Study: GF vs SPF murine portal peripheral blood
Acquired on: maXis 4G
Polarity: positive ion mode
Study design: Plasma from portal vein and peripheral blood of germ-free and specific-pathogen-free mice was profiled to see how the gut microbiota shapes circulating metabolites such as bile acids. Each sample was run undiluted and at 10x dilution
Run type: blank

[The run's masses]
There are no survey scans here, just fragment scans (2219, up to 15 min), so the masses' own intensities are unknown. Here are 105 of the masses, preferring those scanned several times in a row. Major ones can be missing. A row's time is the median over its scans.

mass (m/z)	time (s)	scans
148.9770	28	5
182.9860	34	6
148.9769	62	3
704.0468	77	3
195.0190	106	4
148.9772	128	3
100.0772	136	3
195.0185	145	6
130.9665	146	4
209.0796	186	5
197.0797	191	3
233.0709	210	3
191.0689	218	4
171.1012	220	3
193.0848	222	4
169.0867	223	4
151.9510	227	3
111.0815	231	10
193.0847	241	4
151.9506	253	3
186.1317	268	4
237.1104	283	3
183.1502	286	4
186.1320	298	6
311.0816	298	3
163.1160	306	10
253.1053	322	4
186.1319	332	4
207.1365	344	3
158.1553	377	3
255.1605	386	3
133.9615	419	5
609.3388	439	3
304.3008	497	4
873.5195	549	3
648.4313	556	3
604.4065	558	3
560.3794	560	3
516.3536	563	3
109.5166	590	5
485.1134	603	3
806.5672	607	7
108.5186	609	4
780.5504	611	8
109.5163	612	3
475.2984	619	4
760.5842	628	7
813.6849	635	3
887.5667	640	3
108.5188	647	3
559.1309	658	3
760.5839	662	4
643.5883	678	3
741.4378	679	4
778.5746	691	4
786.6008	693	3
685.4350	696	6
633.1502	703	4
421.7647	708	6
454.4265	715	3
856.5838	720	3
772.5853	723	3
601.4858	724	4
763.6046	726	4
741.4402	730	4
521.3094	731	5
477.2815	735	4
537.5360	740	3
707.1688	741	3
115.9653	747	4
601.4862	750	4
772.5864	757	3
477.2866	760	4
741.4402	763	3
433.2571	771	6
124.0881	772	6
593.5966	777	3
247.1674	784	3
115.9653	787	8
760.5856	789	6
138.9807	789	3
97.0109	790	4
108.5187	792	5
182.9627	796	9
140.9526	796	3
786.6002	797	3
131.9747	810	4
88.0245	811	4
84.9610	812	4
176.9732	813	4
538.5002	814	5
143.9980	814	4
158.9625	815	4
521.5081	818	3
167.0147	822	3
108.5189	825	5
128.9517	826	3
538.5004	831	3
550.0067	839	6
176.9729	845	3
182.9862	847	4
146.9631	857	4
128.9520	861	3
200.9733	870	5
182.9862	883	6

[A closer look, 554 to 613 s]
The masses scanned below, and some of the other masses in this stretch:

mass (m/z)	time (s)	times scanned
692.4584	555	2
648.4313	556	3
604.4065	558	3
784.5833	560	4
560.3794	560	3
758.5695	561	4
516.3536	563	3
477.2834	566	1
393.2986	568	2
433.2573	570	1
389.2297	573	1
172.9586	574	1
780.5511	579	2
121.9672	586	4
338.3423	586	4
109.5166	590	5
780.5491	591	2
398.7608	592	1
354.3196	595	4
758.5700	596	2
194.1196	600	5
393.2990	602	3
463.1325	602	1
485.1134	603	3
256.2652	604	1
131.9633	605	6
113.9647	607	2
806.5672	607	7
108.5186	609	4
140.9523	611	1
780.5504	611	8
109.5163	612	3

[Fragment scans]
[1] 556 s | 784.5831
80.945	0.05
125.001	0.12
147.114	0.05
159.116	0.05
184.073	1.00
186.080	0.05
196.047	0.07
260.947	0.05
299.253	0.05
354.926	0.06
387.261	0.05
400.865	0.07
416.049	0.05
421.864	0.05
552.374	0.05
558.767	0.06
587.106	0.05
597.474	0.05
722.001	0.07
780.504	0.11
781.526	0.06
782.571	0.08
Ion formula C44H83NO8P+; adduct and structure open. Likely class: Glycerophospholipids.
Fragment ions: 125.001 C2H6O4P+

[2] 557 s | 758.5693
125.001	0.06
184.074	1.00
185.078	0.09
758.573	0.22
Level 3: PC 34:2 | C42H80NO8P | [M+H]+. Only the total of carbons and double bonds is known.
Fragment ions: 758.573 C42H81NO8P+ (precursor); 184.074 C5H15NO4P+; 125.001 C2H6O4P+

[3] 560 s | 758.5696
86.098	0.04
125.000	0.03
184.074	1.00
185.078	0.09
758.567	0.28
[M+H]+ of PC 34:2, C42H80NO8P (rule-based lipid annotation). Only the total of carbons and double bonds is known.
Fragment ions: 758.567 C42H81NO8P+ (precursor); 184.074 C5H15NO4P+

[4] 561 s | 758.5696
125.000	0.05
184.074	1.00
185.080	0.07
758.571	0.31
PC 34:2, C42H80NO8P, [M+H]+; phosphatidylcholine by its class-specific fragments.
Fragment ions: 758.571 C42H81NO8P+ (precursor); 184.074 C5H15NO4P+; 125.000 C2H6O4P+

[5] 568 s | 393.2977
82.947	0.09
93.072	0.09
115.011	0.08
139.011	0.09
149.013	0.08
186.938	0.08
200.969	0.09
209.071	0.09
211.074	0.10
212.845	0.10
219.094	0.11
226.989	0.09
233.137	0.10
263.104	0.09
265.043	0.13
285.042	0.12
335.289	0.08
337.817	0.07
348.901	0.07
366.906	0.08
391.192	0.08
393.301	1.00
Ion formula C22H42NaO4+; adduct and structure open. Another ion of the same compound would help confirm this.

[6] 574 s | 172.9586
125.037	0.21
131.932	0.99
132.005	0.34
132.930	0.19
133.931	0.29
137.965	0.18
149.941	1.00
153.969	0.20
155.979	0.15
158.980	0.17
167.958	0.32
Likely inorganic or metal-containing ion.

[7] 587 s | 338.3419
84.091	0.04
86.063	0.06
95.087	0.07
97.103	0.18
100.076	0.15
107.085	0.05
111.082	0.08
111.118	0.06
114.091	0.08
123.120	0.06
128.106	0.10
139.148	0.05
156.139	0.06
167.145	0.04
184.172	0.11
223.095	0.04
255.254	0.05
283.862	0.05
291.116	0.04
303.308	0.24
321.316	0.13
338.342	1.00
Probably FA 22:1 amide, C22H43NO, as [M+H]+.

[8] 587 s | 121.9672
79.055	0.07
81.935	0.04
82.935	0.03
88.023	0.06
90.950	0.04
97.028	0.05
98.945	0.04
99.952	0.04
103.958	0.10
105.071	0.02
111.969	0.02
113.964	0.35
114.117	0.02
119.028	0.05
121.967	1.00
Likely inorganic or metal-containing ion. A better scan would help confirm this.

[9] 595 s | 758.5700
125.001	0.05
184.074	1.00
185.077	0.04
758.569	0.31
A weak lead: PC 34:2, C42H80NO8P, [M+H]+.
Fragment ions: 758.569 C42H81NO8P+ (precursor); 184.074 C5H15NO4P+; 125.001 C2H6O4P+

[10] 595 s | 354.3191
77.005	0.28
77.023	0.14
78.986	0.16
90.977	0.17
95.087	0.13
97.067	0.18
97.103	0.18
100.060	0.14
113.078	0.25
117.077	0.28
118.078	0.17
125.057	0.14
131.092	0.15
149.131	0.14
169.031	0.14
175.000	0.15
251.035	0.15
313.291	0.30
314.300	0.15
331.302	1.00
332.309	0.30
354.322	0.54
No confident match or formula.

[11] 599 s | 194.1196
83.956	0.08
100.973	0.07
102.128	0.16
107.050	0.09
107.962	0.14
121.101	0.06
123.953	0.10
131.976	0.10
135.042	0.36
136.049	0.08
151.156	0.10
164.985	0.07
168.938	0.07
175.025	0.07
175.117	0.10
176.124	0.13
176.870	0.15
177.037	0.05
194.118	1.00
Not annotated.

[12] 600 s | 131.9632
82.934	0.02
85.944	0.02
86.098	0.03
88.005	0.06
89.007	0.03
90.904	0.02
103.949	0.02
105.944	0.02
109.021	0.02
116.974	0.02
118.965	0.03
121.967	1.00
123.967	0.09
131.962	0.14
Likely inorganic or metal-containing ion.

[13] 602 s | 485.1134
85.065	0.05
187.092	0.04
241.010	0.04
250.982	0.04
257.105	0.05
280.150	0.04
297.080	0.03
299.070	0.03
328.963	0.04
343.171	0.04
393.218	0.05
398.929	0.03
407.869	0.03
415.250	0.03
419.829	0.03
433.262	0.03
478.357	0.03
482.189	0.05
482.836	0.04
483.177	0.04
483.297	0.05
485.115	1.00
Best ion formula, uncertain: C23H21F3N2NaO3S+. Another ion of the same compound would help confirm this.

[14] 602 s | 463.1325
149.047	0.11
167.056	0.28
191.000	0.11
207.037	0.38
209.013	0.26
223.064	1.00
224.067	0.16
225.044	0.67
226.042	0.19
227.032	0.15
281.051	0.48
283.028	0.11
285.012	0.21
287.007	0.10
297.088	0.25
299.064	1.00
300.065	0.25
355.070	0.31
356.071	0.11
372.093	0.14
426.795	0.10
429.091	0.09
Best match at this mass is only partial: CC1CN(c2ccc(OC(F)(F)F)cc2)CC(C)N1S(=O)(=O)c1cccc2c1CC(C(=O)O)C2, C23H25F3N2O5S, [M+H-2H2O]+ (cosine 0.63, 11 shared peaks).

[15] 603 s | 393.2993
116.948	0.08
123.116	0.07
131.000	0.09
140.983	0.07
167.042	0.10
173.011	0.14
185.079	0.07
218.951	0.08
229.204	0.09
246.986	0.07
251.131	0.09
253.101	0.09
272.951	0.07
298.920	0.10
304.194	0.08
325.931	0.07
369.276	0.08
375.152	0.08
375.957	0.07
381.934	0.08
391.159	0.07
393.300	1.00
Best ion formula, uncertain: C22H42NaO4+. Another ion of the same compound would help confirm this.

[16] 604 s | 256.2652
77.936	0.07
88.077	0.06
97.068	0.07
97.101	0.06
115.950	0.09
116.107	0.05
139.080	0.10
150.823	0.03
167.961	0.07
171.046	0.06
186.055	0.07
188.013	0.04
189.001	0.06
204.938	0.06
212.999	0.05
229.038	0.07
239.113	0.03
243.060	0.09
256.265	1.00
Best ion formula, uncertain: C16H34NO+. A better scan would help confirm this.

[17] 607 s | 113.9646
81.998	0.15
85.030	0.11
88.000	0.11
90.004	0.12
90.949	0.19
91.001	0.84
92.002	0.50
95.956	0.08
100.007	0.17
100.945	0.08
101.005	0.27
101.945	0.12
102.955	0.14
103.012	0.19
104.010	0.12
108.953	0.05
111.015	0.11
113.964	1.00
Precursor loses H2O to 95.956.

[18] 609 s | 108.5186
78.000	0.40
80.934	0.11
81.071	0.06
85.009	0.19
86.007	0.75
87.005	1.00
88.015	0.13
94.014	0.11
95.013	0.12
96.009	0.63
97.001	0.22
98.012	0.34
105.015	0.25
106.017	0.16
No confident match or formula.

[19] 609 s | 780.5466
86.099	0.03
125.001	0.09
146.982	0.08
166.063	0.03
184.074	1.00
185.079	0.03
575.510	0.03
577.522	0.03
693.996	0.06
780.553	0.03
Best ion formula, uncertain: C42H80NNaO8P+. Another ion of the same compound would help confirm this.

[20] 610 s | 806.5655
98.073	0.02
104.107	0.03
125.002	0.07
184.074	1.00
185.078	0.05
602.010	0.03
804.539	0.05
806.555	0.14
PC 38:6, C46H80NO8P, [M+H]+; phosphatidylcholine by its class-specific fragments. Sum composition; the individual chains are not resolved.
Fragment ions: 184.074 C5H15NO4P+

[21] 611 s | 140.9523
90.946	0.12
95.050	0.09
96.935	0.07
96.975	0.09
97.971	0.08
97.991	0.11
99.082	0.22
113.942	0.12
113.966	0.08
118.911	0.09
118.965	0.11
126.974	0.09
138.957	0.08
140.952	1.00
Likely inorganic or metal-containing ion.

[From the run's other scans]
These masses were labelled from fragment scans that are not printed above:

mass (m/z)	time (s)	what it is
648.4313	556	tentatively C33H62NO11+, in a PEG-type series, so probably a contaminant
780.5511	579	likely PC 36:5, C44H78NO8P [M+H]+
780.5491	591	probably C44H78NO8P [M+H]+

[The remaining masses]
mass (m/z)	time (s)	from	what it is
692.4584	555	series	probably an ethoxylated polymer, in a series with steps of C2H4O
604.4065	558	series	probably an ethoxylated polymer, in a series with steps of C2H4O
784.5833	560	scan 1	C44H83NO8P+
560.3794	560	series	probably an ethoxylated polymer, in a series with steps of C2H4O
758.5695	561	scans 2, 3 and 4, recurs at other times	PC 34:2, C42H80NO8P [M+H]+ (perhaps background, or a peak's tail)
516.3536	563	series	probably an ethoxylated polymer, in a series with steps of C2H4O
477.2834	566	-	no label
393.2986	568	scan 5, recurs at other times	probably C22H42NaO4+ (perhaps background, or a peak's tail)
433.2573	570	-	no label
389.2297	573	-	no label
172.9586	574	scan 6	probably an inorganic or metal-containing ion
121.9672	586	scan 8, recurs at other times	probably an inorganic or metal-containing ion (perhaps background, or a peak's tail)
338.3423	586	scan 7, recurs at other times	likely FA 22:1 amide, C22H43NO [M+H]+, usually a lab contaminant (perhaps background, or a peak's tail)
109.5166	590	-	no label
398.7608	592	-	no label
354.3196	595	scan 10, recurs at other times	no label (perhaps background, or a peak's tail)
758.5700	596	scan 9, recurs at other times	tentatively PC 34:2, C42H80NO8P [M+H]+ (perhaps background, or a peak's tail)
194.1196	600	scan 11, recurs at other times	no label (perhaps background, or a peak's tail)
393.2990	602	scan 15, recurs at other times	tentatively C22H42NaO4+ (perhaps background, or a peak's tail)
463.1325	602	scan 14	no label
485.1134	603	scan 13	tentatively C23H21F3N2NaO3S+
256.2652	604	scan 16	tentatively C16H34NO+
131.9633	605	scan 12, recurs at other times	probably an inorganic or metal-containing ion (perhaps background, or a peak's tail)
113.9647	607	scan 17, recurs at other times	no label (perhaps background, or a peak's tail)
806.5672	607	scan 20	PC 38:6, C46H80NO8P [M+H]+
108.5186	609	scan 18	no label
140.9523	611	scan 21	probably an inorganic or metal-containing ion
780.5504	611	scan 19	tentatively C42H80NNaO8P+
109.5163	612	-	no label